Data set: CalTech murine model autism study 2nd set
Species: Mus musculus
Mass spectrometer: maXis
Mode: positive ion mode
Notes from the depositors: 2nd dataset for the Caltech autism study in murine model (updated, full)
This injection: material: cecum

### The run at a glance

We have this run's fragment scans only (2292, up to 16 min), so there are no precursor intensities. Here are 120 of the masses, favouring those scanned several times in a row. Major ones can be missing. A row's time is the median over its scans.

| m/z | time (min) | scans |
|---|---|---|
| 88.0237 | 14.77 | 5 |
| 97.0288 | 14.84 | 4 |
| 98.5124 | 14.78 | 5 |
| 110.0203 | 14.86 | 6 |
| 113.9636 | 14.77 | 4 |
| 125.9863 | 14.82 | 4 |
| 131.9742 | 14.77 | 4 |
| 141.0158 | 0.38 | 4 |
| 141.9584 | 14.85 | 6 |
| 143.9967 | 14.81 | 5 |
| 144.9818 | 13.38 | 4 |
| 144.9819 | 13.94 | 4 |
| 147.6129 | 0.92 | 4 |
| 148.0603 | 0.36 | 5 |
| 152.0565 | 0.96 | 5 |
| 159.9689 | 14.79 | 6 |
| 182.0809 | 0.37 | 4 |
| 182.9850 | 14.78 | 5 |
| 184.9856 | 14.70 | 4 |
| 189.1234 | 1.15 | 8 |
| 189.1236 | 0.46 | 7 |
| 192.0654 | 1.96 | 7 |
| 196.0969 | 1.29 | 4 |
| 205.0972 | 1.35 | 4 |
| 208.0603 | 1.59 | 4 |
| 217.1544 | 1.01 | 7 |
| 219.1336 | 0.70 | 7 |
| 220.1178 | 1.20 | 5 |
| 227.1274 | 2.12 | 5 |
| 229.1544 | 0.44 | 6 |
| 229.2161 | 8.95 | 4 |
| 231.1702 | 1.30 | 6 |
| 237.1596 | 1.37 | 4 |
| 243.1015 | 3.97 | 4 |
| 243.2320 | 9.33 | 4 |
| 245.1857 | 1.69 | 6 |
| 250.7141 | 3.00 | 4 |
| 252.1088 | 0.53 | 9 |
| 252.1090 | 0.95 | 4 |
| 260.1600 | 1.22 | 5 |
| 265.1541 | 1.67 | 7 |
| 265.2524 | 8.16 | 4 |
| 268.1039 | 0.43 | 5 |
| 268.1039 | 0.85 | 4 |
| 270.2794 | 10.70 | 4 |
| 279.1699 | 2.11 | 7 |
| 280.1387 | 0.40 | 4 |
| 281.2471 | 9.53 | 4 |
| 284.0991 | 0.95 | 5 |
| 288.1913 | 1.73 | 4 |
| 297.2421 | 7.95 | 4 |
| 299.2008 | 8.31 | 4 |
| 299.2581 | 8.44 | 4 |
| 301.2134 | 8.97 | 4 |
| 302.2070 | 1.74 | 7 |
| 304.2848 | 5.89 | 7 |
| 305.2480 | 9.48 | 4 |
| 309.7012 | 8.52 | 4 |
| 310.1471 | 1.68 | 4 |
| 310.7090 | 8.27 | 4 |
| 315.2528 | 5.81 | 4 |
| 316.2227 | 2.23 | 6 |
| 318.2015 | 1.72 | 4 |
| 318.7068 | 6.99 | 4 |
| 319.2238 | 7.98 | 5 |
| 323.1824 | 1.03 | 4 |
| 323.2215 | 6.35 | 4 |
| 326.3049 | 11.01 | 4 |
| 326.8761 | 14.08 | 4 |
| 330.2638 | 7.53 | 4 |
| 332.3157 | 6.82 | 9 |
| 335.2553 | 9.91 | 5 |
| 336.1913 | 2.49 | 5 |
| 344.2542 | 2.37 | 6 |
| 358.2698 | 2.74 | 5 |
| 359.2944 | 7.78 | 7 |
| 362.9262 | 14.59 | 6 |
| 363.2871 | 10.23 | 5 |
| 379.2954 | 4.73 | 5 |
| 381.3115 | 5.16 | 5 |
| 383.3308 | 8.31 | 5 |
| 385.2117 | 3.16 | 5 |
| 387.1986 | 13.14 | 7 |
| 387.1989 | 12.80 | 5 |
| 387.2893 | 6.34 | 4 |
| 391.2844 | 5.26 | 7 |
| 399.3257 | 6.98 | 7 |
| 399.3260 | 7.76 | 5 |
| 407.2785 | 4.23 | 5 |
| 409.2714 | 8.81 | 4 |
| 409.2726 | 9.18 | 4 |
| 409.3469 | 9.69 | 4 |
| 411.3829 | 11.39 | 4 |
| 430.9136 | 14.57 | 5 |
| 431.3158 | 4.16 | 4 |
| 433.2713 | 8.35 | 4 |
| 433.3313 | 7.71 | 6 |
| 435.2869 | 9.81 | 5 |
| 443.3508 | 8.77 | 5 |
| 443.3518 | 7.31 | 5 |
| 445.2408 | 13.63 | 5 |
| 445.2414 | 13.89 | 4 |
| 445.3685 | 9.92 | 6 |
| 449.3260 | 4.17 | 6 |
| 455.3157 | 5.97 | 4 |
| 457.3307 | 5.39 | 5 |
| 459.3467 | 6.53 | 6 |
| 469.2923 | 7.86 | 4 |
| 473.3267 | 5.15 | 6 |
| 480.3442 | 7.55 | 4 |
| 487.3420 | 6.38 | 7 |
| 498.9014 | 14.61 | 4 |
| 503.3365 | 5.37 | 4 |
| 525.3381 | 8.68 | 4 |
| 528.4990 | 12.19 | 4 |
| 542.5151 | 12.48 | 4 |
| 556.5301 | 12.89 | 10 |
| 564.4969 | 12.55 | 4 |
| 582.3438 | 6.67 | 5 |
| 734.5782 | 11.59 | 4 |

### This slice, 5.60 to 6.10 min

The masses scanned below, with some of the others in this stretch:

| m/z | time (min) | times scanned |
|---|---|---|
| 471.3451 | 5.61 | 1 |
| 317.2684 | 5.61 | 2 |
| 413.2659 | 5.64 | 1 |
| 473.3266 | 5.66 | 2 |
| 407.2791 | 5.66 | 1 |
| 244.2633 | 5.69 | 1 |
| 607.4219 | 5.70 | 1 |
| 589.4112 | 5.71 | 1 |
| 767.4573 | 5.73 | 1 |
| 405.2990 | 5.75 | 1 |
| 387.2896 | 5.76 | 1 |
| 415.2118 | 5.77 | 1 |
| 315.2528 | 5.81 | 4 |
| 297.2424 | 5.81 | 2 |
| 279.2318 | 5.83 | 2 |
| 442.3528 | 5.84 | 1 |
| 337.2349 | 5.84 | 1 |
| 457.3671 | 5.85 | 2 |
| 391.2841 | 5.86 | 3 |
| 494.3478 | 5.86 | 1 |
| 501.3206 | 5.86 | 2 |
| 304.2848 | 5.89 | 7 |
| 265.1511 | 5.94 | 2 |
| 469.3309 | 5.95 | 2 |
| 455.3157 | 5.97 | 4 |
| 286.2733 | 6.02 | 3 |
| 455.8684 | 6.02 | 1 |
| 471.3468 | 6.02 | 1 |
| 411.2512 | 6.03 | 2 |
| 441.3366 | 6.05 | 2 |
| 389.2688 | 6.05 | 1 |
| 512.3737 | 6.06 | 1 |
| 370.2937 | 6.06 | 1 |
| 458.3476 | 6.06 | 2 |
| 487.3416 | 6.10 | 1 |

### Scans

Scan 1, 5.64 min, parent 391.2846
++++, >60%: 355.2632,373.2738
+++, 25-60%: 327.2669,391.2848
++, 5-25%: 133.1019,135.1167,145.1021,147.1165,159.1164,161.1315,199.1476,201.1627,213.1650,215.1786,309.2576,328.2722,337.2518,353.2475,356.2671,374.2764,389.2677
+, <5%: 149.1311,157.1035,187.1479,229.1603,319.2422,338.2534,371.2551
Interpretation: Tentative: 12-Ketolithocholic acid (C24H38O4, [M+H]+), CC(CCC(=O)O)C1CCC2C3CCC4CC(O)CCC4(C)C3CC(=O)C12C, or a close isomer.
Fragment ions:
  133.1019 C10H13+
  135.1167 C10H15+
  145.1021 C11H13+
  147.1165 C11H15+
  159.1164 C12H15+
  161.1315 C12H17+
  187.1479 C14H19+
  199.1476 C15H19+
  201.1627 C15H21+
  213.1650 C16H21+
  215.1786 C16H23+
  229.1603 C16H21O+
  309.2576 C23H33+
  319.2422 C24H31+
  327.2669 C23H35O+
  337.2518 C24H33O+
  355.2632 C24H35O2+
  373.2738 C24H37O3+
  391.2848 C24H39O4+ precursor

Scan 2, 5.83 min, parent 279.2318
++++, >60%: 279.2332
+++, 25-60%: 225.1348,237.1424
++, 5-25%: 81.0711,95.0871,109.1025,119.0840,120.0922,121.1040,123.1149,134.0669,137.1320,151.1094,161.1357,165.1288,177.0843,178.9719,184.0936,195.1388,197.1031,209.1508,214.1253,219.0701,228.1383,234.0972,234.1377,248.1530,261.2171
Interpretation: Best ion formula, uncertain: C18H31O2+. Some main peaks are unassigned, so the spectrum may be mixed.

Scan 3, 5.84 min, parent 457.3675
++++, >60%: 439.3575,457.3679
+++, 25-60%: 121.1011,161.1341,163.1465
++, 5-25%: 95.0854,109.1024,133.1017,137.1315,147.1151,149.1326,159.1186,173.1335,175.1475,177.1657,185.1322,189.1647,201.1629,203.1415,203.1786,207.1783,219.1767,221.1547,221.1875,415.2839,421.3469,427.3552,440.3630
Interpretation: Likely formula C30H48O3 ([M+H]+, ion C30H49O3+).
Fragment ions:
  95.0854 C7H11+
  109.1024 C8H13+
  121.1011 C9H13+
  133.1017 C10H13+
  137.1315 C10H17+
  149.1326 C11H17+
  173.1335 C13H17+
  175.1475 C13H19+
  185.1322 C14H17+
  189.1647 C14H21+
  201.1629 C15H21+
  203.1415 C14H19O+
  203.1786 C15H23+
  221.1547 C14H21O2+
  421.3469 C30H45O+
  427.3552 C29H47O2+
  439.3575 C30H47O2+
  457.3679 C30H49O3+ precursor

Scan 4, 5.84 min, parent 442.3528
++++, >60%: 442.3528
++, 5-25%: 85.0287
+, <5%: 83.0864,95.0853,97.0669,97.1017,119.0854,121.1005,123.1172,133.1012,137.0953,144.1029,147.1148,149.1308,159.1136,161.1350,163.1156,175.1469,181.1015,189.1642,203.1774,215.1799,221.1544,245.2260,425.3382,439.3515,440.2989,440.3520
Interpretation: CAR 18:1;O, C25H47NO5, [M+H]+; acylcarnitine by its class-specific fragments.
Fragment ions:
  83.0864 C6H11+
  85.0287 C4H5O2+
  95.0853 C7H11+
  97.1017 C7H13+
  119.0854 C9H11+
  121.1005 C9H13+
  123.1172 C9H15+
  133.1012 C10H13+
  137.0953 C9H13O+
  144.1029 C7H14NO2+
  175.1469 C13H19+
  181.1015 C14H13+
  189.1642 C14H21+
  215.1799 C16H23+
  221.1544 C14H21O2+
  442.3528 C25H48NO5+ precursor

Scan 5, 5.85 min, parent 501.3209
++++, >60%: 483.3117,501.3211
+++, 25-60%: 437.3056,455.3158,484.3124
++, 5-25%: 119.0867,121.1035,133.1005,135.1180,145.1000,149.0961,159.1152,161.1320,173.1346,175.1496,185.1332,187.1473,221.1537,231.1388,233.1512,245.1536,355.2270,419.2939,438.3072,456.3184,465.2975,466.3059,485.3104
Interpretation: Composition C30H45O6+; not identified further.
Fragment ions:
  119.0867 C9H11+
  133.1005 C10H13+
  135.1180 C10H15+
  145.1000 C11H13+
  149.0961 C10H13O+
  161.1320 C12H17+
  175.1496 C13H19+
  185.1332 C14H17+
  187.1473 C14H19+
  221.1537 C14H21O2+
  231.1388 C15H19O2+
  245.1536 C16H21O2+
  355.2270 C23H31O3+
  419.2939 C29H39O2+
  437.3056 C29H41O3+
  455.3158 C29H43O4+
  465.2975 C30H41O4+
  466.3059 C30H42O4+•
  483.3117 C30H43O5+
  501.3211 C30H45O6+ precursor

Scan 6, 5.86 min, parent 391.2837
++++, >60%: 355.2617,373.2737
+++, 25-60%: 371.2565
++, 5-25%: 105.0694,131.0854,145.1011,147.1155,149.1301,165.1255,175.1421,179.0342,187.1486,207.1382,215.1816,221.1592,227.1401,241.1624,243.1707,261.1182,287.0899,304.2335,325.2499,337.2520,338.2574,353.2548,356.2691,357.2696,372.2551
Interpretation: Composition C24H39O4+; not identified further. Likely class: Steroids and steroid derivatives.
Fragment ions:
  105.0694 C8H9+
  131.0854 C10H11+
  145.1011 C11H13+
  179.0342 C9H7O4+
  187.1486 C14H19+
  207.1382 C13H19O2+
  337.2520 C24H33O+
  355.2617 C24H35O2+
  356.2691 C24H36O2+•
  373.2737 C24H37O3+

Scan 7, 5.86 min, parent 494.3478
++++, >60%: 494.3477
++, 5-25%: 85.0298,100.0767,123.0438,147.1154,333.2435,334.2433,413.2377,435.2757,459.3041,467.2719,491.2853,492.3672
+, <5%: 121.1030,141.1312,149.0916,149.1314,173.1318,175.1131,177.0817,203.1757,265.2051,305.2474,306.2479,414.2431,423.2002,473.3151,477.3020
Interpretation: Best ion formula, uncertain: C28H48NO6+.

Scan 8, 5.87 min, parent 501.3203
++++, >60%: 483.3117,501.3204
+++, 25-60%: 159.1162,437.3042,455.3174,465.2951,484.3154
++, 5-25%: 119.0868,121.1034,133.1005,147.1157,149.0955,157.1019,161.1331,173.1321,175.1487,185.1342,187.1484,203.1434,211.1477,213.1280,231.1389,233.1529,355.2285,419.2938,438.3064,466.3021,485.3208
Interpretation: Composition C30H45O6+; not identified further.
Fragment ions:
  119.0868 C9H11+
  133.1005 C10H13+
  147.1157 C11H15+
  149.0955 C10H13O+
  157.1019 C12H13+
  159.1162 C12H15+
  161.1331 C12H17+
  173.1321 C13H17+
  175.1487 C13H19+
  187.1484 C14H19+
  203.1434 C14H19O+
  211.1477 C16H19+
  213.1280 C15H17O+
  231.1389 C15H19O2+
  233.1529 C15H21O2+
  355.2285 C23H31O3+
  419.2938 C29H39O2+
  437.3042 C29H41O3+
  455.3174 C29H43O4+
  483.3117 C30H43O5+
  501.3204 C30H45O6+ precursor

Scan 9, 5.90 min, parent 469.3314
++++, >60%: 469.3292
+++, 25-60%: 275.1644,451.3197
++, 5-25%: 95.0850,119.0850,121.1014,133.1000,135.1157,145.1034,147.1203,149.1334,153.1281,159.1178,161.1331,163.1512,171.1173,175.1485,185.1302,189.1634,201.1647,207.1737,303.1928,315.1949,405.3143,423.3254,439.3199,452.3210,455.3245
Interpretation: Composition C30H45O4+; not identified further.
Fragment ions:
  95.0850 C7H11+
  119.0850 C9H11+
  121.1014 C9H13+
  133.1000 C10H13+
  135.1157 C10H15+
  149.1334 C11H17+
  153.1281 C10H17O+
  159.1178 C12H15+
  161.1331 C12H17+
  171.1173 C13H15+
  175.1485 C13H19+
  189.1634 C14H21+
  201.1647 C15H21+
  207.1737 C14H23O+
  275.1644 C17H23O3+
  315.1949 C20H27O3+
  405.3143 C29H41O+
  423.3254 C29H43O2+
  439.3199 C29H43O3+
  451.3197 C30H43O3+
  469.3292 C30H45O4+ precursor

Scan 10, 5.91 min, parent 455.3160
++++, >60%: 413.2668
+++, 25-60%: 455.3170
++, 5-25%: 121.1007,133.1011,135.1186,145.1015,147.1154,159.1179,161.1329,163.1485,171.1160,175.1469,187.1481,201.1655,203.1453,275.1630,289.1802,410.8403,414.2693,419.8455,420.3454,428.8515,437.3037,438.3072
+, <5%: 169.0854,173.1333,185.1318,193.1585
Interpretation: Best ion formula, uncertain: C29H43O4+.
Fragment ions:
  121.1007 C9H13+
  133.1011 C10H13+
  145.1015 C11H13+
  159.1179 C12H15+
  161.1329 C12H17+
  163.1485 C12H19+
  169.0854 C9H13O3+
  171.1160 C13H15+
  173.1333 C13H17+
  175.1469 C13H19+
  185.1318 C14H17+
  187.1481 C14H19+
  193.1585 C13H21O+
  275.1630 C17H23O3+
  289.1802 C18H25O3+
  413.2668 C26H37O4+
  437.3037 C29H41O3+
  455.3170 C29H43O4+ precursor

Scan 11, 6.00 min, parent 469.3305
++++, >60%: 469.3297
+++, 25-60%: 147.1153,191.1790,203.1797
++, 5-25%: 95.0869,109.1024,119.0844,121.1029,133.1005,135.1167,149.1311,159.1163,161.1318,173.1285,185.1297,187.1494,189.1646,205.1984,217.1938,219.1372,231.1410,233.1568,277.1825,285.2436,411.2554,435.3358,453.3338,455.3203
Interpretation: Best ion formula, uncertain: C30H45O4+.
Fragment ions:
  109.1024 C8H13+
  119.0844 C9H11+
  133.1005 C10H13+
  135.1167 C10H15+
  159.1163 C12H15+
  161.1318 C12H17+
  187.1494 C14H19+
  189.1646 C14H21+
  191.1790 C14H23+
  203.1797 C15H23+
  217.1938 C16H25+
  219.1372 C14H19O2+
  285.2436 C17H33O3+
  411.2554 C26H35O4+
  469.3297 C30H45O4+ precursor

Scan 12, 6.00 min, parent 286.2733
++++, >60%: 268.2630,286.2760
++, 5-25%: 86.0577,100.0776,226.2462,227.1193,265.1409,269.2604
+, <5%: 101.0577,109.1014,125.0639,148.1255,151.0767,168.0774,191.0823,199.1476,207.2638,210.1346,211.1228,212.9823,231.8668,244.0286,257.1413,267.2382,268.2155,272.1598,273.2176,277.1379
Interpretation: Likely formula C17H35NO2 ([M+H]+, ion C17H36NO2+).
Fragment ions:
  109.1014 C8H13+
  268.2630 C17H34NO+
  286.2760 C17H36NO2+ precursor

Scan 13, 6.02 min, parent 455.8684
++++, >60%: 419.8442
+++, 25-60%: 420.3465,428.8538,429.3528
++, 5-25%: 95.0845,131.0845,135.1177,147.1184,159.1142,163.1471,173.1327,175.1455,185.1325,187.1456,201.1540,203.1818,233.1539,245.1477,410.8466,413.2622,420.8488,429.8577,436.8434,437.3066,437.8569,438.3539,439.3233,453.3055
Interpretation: Losses from the precursor: H2O to 437.8569. By mass alone: 173.1327 C13H17+, 135.1177 C10H15+.

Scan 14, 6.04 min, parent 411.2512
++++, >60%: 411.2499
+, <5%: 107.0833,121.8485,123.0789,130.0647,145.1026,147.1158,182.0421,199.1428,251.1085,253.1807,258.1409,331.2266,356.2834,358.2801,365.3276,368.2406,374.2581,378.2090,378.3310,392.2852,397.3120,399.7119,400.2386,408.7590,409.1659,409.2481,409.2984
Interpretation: Composition C24H36NaO4+; not identified further. Another ion of the same compound would help confirm this.

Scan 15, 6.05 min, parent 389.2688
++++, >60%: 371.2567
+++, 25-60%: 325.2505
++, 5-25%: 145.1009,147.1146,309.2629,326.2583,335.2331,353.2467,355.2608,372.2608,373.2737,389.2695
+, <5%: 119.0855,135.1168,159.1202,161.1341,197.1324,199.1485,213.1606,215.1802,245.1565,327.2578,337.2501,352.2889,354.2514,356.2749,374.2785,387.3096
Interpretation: Composition C24H37O4+; not identified further.
Fragment ions:
  119.0855 C9H11+
  145.1009 C11H13+
  325.2505 C23H33O+
  353.2467 C24H33O2+
  371.2567 C24H35O3+
  389.2695 C24H37O4+ precursor

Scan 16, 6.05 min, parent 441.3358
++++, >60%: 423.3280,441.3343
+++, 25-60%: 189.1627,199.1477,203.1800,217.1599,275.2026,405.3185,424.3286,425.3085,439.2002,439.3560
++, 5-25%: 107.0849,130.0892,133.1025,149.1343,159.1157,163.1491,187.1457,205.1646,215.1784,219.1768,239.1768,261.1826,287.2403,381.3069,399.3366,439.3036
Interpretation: Best ion formula, uncertain: C29H45O3+.

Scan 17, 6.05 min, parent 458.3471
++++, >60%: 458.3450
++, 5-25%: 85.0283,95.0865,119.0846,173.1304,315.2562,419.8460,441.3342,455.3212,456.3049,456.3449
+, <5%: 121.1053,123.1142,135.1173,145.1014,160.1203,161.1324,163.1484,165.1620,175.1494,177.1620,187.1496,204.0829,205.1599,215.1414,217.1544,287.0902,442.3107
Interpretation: By mass alone: 163.1484 C12H19+, 161.1324 C12H17+, 145.1014 C11H13+, 135.1173 C10H15+, 95.0865 C7H11+, 85.0283 C4H5O2+.

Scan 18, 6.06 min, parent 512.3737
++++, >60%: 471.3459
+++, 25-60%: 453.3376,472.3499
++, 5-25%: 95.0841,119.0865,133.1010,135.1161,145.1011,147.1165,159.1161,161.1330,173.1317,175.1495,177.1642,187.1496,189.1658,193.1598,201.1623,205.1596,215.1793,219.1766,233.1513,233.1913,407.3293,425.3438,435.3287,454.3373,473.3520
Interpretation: Best ion formula, uncertain: C32H50NO4+. Another ion of the same compound would help confirm this.
Fragment ions:
  119.0865 C9H11+
  133.1010 C10H13+
  135.1161 C10H15+
  145.1011 C11H13+
  147.1165 C11H15+
  159.1161 C12H15+
  161.1330 C12H17+
  173.1317 C13H17+
  175.1495 C13H19+
  177.1642 C13H21+
  187.1496 C14H19+
  193.1598 C13H21O+
  201.1623 C15H21+
  205.1596 C14H21O+
  215.1793 C16H23+
  233.1913 C16H25O+
  407.3293 C29H43O+
  425.3438 C29H45O2+
  435.3287 C30H43O2+
  453.3376 C30H45O3+
  471.3459 C30H47O4+

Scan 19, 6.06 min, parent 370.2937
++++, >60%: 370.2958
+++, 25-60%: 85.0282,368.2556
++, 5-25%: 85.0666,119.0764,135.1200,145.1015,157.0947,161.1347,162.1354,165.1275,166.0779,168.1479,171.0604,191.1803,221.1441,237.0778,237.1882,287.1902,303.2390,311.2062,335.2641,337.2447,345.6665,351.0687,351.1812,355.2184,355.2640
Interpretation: Best ion formula, uncertain: C21H40NO4+. A better scan would help confirm this.

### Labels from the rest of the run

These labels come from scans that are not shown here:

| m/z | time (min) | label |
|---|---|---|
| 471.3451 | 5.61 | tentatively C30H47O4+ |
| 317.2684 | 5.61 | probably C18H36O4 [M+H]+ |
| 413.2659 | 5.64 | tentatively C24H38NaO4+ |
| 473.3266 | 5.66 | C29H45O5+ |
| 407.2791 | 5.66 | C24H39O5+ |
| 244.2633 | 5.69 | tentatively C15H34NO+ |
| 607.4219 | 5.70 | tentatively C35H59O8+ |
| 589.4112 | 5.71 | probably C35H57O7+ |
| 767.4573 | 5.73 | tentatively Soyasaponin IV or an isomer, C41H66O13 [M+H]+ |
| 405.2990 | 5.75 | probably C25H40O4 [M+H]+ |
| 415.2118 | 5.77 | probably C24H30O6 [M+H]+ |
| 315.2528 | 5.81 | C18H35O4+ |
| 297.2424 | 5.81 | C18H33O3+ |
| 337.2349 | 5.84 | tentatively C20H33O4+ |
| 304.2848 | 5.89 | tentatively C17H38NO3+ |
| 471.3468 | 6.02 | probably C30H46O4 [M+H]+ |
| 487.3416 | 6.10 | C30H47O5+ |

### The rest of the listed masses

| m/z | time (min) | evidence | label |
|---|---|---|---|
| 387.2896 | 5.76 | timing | probably [M+H-H2O]+ of the molecule that gives 405.2990 (C25H40O4) |
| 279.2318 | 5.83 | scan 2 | tentatively C18H31O2+ (the spectrum may be mixed) |
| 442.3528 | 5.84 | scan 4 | CAR 18:1;O, C25H47NO5 [M+H]+ |
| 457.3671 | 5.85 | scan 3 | probably C30H48O3 [M+H]+ |
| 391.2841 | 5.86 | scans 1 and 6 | tentatively 12-Ketolithocholic acid or an isomer, C24H38O4 [M+H]+ |
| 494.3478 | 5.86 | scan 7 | tentatively C28H48NO6+ |
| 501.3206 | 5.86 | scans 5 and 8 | C30H45O6+ |
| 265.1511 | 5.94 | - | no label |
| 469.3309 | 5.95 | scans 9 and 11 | C30H45O4+ |
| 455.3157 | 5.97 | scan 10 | tentatively C29H43O4+ |
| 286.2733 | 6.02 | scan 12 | probably C17H35NO2 [M+H]+ |
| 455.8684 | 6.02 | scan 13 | no label |
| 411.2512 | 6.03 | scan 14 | probably C24H36NaO4+ |
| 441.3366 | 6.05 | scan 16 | tentatively C29H45O3+ |
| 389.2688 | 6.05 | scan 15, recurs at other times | C24H37O4+ (perhaps background, or a peak's tail) |
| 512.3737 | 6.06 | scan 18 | tentatively C32H50NO4+ |
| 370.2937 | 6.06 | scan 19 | tentatively C21H40NO4+ |
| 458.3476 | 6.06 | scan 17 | no label |

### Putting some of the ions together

- At 5.75 min, 2 masses probably come from one molecule, C25H40O4: 405.2990 [M+H]+ and 387.2896 [M+H-H2O]+.